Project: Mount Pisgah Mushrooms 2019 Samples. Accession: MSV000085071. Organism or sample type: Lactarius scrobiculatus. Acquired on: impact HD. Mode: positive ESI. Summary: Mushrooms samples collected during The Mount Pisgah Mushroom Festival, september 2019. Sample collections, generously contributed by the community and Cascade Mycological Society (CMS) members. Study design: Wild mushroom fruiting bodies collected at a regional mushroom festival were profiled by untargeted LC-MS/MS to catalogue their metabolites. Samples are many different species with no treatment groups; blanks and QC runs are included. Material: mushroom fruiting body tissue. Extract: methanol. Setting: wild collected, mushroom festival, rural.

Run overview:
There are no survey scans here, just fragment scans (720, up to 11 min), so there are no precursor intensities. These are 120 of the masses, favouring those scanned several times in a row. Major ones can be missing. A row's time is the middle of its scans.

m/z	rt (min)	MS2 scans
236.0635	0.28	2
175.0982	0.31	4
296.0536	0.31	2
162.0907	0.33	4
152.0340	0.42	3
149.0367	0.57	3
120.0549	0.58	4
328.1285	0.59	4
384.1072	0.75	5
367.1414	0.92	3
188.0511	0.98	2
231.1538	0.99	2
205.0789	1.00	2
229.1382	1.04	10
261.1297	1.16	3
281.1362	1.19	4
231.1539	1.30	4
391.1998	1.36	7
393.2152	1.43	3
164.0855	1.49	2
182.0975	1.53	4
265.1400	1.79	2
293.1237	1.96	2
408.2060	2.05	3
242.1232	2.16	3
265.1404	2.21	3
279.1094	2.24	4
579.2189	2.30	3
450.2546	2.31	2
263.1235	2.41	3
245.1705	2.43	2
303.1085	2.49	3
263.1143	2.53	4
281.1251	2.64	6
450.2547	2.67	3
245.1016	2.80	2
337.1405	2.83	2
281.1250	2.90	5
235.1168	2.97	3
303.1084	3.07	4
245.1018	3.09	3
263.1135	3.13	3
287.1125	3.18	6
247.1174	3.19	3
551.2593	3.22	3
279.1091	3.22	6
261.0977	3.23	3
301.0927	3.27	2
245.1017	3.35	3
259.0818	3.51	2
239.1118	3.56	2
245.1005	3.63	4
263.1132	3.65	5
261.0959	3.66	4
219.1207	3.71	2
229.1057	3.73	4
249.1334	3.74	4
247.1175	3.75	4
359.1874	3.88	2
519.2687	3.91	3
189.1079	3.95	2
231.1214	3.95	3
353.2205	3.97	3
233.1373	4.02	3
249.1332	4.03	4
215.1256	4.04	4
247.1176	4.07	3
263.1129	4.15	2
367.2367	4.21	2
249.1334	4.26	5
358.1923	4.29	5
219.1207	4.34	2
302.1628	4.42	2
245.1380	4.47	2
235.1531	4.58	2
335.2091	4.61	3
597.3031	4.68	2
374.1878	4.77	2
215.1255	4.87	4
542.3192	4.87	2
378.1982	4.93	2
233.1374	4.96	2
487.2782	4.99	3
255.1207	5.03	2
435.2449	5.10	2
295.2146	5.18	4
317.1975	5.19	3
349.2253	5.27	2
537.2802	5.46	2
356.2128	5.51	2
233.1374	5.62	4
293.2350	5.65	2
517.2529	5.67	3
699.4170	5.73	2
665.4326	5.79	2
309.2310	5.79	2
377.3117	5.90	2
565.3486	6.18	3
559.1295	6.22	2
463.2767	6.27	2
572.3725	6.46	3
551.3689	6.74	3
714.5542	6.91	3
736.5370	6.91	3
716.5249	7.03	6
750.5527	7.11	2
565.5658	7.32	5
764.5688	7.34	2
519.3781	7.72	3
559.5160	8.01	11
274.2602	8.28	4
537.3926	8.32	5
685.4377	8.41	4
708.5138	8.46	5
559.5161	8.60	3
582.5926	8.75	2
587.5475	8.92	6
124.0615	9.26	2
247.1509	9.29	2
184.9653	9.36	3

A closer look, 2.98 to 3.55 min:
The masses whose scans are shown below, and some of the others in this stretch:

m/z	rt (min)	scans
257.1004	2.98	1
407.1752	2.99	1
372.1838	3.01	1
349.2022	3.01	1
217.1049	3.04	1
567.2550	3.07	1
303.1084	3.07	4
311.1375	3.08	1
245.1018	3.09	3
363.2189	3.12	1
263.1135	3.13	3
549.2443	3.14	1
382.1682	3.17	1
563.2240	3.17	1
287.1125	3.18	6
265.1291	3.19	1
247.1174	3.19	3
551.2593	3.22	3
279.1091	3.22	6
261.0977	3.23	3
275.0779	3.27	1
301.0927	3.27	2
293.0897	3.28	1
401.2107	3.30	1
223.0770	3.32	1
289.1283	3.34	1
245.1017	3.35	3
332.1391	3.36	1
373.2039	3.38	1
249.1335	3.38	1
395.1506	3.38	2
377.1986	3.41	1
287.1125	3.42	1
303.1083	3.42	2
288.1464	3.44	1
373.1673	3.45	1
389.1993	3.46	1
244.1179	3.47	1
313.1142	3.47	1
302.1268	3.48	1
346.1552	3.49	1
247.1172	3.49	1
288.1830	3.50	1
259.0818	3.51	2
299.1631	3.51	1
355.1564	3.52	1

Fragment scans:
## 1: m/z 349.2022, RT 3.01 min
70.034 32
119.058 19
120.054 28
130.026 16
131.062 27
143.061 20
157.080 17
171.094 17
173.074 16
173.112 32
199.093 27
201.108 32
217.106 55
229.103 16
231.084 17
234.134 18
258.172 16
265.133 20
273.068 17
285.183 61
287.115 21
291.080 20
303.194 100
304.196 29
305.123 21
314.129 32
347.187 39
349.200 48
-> Assigned ions: 303.194 C19H27O3+, 285.183 C19H25O2+. C20H29O5+; most likely C20H28O5 as [M+H]+. No structure assigned. Much of the strong signal is not assigned to this ion.

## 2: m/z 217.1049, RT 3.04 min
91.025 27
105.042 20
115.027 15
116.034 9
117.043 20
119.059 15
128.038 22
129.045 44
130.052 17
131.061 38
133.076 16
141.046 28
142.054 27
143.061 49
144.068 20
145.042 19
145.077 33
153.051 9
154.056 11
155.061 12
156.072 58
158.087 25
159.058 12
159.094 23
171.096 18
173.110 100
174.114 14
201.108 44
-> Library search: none. Formula: undetermined. Low-mass fragments fit 133.076 C8H9N2+.

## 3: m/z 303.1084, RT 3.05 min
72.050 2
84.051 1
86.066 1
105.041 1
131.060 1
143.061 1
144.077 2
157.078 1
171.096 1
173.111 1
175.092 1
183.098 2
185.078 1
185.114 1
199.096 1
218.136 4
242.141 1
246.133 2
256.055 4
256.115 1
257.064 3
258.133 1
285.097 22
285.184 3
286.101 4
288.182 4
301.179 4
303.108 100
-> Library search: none. Formula: undetermined. Mass differences fit H2O to 285.097. Low-mass fragments fit 131.060 C8H7N2+.

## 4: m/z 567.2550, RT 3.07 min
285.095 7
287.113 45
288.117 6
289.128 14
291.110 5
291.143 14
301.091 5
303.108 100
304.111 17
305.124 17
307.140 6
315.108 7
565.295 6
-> Fragment formulas: 315.108 C15H15N4O4+, 305.124 C14H17N4O4+, 291.110 C16H16N2NaO2+. Tentative composition C26H36N6NaO7+. Confidence 0.60.

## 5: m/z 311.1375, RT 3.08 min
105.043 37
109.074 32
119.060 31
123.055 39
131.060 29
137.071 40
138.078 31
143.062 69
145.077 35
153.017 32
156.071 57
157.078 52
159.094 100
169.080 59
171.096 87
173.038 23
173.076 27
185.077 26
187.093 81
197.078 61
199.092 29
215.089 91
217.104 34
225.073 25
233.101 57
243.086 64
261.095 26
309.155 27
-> The ion at 156.071 would be the monomer if this is a proton-bound dimer. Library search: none. Formula: undetermined. Low-mass fragments fit 137.071 C7H9N2O+, 131.060 C8H7N2+, 119.060 C7H7N2+.

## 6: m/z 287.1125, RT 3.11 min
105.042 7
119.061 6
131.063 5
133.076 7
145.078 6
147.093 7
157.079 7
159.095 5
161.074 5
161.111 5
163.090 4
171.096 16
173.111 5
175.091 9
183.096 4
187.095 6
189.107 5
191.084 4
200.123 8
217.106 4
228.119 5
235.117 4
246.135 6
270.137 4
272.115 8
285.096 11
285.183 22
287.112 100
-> Tentative composition C12H16N4NaO3+. Another ion of the same compound would help confirm this.

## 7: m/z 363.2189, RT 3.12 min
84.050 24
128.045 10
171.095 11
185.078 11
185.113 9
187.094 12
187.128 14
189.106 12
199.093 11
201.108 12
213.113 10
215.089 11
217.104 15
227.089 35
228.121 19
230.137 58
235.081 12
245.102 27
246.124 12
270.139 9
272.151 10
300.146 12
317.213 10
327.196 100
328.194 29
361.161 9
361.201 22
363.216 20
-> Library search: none. Formula: undetermined. Mass differences fit 2 H2O to 327.196, CH2O2 to 317.213.

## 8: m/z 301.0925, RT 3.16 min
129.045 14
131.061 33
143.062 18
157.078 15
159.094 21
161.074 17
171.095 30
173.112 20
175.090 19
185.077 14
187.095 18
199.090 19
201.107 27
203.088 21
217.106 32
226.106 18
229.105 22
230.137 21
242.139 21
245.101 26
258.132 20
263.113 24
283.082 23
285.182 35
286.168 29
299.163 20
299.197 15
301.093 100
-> Tentative composition C12H14N4NaO4+. Another ion of the same compound would help confirm this.

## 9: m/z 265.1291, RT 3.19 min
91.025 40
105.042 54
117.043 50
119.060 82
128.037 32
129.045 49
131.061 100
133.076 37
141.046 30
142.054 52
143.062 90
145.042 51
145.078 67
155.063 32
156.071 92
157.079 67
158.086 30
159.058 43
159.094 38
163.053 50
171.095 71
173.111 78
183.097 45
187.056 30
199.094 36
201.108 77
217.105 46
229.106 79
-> Fragment formulas: 131.061 C8H7N2+, 119.060 C7H7N2+. C12H17N4O3+; most likely C12H16N4O3 as [M+H]+. No structure assigned. Much of the strong signal is not assigned to this ion.

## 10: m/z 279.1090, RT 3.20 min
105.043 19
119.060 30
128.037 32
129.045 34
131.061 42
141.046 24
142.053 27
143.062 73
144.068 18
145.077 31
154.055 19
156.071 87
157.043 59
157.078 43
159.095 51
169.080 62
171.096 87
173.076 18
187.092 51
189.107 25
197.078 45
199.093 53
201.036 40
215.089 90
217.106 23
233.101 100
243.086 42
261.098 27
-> Tentative composition C12H15N4O4+. This scan alone may not settle the call. Much of the strong signal is not assigned to this ion.

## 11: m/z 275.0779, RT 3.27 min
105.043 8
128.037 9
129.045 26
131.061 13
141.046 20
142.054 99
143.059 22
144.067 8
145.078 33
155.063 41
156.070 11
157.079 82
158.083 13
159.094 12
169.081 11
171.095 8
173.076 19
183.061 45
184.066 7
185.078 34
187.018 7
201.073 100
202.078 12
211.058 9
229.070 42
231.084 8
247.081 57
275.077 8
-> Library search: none. Formula: undetermined. Mass differences fit CO to 247.081. Low-mass fragments fit 131.061 C8H7N2+, 129.045 C8H5N2+.

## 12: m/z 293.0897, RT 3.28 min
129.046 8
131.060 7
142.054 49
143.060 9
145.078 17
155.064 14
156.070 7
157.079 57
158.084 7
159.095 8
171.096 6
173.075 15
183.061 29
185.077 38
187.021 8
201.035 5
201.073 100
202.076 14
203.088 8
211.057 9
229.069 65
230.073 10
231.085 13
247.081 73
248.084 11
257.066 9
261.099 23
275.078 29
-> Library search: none. Formula: undetermined. Mass differences fit H2O to 275.078. Low-mass fragments fit 131.060 C8H7N2+.

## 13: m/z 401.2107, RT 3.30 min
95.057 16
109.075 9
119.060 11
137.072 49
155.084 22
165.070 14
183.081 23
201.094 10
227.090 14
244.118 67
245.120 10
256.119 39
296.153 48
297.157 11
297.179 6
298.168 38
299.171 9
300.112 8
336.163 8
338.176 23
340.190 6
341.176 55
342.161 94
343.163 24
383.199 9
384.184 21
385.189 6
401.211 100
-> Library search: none. Formula: undetermined. Mass differences fit NH3 to 384.184. Low-mass fragments fit 119.060 C7H7N2+.

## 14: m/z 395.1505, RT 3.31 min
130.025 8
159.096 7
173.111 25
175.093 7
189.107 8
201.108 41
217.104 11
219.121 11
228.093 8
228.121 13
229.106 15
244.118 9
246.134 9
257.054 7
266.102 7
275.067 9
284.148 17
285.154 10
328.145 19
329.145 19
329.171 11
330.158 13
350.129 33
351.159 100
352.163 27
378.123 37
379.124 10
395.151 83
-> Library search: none. Formula: undetermined. Mass differences fit NH3 to 378.123, CO2 to 351.159, CH3NO to 350.129.

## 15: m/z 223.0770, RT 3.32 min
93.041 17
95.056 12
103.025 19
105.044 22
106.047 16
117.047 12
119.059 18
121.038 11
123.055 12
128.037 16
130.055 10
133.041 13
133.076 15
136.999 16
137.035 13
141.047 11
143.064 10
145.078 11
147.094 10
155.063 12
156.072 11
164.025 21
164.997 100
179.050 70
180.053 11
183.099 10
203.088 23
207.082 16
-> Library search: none. Formula: undetermined.

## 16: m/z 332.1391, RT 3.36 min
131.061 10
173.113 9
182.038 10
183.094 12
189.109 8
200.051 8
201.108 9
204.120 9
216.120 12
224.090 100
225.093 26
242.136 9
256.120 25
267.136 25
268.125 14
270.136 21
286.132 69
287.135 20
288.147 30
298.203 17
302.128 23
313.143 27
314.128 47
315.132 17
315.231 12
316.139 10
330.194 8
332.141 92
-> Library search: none. Formula: undetermined. Mass differences fit H2O to 314.128, CH2O to 302.128, CO2 to 288.147, CH2O2 to 286.132.

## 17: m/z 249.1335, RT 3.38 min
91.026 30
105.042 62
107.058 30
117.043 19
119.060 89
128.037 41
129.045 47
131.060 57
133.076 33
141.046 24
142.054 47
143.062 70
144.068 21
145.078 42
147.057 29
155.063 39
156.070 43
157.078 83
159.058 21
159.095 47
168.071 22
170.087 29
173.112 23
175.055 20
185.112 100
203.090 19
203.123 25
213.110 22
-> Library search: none. Formula: undetermined. Low-mass fragments fit 133.076 C8H9N2+, 131.060 C8H7N2+, 129.045 C8H5N2+, 119.060 C7H7N2+.

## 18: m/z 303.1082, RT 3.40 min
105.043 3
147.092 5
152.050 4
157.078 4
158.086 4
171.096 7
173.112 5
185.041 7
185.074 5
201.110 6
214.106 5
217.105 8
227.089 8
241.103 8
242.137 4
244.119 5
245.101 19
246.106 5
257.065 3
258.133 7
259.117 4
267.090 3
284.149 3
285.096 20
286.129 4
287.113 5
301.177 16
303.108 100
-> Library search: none. Formula: undetermined. Mass differences fit CO2 to 259.117, C2H6O to 257.065. Low-mass fragments fit 147.092 C9H11N2+.

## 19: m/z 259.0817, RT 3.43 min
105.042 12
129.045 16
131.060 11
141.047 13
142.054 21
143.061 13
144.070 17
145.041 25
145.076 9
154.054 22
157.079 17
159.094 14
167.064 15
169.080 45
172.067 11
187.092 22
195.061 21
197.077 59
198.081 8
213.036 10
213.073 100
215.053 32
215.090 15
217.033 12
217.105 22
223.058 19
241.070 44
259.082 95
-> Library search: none. Formula: undetermined. Mass differences fit H2O to 241.070. Low-mass fragments fit 145.076 C9H9N2+, 131.060 C8H7N2+, 129.045 C8H5N2+.

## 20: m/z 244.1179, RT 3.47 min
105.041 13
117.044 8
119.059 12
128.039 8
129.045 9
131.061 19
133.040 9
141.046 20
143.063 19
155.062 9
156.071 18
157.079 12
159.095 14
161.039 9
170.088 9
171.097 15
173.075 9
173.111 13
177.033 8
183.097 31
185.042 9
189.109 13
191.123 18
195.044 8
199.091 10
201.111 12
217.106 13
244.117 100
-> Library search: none. Formula: undetermined. Mass differences fit HCN to 217.106, HNCO to 201.111. Low-mass fragments fit 129.045 C8H5N2+, 117.044 C7H5N2+.

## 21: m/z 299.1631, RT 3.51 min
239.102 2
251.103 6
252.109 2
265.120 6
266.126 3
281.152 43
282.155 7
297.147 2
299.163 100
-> Tentative composition C17H24NaO3+. Confidence 0.73.

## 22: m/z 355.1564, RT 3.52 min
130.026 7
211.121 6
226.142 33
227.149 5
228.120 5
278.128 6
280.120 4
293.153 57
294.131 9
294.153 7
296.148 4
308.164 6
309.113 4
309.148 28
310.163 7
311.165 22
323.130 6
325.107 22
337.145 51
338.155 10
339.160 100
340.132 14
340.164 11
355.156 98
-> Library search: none. Formula: undetermined. Mass differences fit H2O to 337.145, CO2 to 311.165.

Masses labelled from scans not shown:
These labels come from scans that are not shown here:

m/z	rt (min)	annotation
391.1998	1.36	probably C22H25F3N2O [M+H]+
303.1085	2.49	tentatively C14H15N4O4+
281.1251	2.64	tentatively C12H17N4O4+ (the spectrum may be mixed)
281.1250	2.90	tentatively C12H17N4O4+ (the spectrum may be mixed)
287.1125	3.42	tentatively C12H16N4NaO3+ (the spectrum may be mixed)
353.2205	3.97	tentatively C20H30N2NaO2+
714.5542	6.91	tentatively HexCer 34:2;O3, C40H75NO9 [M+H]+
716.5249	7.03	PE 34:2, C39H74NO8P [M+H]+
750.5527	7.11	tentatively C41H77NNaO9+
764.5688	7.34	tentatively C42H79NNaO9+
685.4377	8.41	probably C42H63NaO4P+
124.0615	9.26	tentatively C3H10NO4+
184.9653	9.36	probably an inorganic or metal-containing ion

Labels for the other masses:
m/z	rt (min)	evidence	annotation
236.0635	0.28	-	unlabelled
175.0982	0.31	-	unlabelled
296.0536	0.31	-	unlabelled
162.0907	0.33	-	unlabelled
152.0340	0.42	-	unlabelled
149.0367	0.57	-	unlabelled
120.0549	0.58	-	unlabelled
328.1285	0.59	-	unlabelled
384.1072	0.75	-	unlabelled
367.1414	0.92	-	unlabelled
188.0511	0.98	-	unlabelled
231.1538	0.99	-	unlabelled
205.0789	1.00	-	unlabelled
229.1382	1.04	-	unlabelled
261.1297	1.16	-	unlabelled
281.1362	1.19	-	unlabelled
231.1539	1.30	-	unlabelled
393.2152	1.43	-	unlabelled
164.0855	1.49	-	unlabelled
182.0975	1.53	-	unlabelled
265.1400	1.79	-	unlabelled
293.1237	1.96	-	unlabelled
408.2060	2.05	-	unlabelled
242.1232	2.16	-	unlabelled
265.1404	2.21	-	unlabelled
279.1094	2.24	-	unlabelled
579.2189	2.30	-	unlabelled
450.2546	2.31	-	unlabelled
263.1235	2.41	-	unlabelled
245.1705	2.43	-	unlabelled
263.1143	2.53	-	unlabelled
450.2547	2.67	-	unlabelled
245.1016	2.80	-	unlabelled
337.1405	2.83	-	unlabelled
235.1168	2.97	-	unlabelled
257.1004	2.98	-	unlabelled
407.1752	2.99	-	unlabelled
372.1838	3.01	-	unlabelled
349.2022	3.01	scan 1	probably C20H28O5 [M+H]+ (the spectrum may be mixed)
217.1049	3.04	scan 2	unlabelled
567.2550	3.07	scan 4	tentatively C26H36N6NaO7+
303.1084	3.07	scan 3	unlabelled
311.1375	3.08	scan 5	unlabelled
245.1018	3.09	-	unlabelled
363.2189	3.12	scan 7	unlabelled
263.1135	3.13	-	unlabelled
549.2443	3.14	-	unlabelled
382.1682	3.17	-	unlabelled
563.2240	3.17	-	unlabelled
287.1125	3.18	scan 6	tentatively C12H16N4NaO3+
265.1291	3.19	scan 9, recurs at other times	probably C12H16N4O3 [M+H]+ (the spectrum may be mixed) (perhaps background, or a peak's tail)
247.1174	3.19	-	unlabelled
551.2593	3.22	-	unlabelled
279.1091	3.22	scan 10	tentatively C12H15N4O4+ (the spectrum may be mixed)
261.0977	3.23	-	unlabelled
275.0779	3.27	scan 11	unlabelled
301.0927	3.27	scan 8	tentatively C12H14N4NaO4+
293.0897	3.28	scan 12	unlabelled
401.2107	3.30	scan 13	unlabelled
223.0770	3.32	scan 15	unlabelled
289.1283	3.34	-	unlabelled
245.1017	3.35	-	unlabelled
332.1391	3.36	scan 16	unlabelled
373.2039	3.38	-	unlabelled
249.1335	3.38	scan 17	unlabelled
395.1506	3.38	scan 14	unlabelled
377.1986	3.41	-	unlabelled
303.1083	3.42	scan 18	unlabelled
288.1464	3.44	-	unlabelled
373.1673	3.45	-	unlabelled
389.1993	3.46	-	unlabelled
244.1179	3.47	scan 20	unlabelled
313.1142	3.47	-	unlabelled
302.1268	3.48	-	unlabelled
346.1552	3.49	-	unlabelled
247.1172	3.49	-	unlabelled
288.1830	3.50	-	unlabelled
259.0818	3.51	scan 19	unlabelled
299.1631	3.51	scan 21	tentatively C17H24NaO3+
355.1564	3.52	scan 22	unlabelled
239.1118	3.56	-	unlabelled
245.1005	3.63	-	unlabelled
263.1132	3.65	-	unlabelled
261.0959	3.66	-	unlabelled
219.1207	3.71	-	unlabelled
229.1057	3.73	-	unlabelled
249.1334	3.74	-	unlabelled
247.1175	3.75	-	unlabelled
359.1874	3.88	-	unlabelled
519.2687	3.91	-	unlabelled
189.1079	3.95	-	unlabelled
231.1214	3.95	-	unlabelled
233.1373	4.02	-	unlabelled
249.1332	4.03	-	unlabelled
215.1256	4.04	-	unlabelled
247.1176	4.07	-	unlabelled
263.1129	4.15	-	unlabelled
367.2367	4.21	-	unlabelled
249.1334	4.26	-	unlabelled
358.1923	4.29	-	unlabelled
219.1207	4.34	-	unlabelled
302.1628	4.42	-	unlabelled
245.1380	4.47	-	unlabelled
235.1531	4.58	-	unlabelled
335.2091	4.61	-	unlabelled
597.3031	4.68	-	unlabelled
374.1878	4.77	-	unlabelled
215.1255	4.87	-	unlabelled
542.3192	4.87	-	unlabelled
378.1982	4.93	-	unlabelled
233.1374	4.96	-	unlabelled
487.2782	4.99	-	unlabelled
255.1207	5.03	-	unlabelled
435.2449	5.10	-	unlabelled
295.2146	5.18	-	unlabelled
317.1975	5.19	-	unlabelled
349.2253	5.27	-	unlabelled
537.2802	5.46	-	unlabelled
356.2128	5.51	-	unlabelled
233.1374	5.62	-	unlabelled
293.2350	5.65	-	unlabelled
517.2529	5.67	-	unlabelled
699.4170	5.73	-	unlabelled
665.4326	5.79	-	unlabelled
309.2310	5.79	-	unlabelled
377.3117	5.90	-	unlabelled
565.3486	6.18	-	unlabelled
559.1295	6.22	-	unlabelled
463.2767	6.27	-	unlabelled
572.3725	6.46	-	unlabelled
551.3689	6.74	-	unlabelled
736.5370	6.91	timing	probably [M+Na]+ of the molecule that gives 714.5542 (tentatively HexCer 34:2;O3)
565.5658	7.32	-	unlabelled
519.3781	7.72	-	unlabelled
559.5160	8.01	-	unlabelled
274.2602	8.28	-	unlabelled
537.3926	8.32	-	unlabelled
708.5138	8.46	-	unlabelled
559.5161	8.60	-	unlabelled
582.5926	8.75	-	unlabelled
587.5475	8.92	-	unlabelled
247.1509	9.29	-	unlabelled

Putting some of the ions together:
- At 6.91 min, 2 masses probably come from one molecule, tentatively HexCer 34:2;O3 (C40H75NO9): 714.5542 [M+H]+ and 736.5370 [M+Na]+.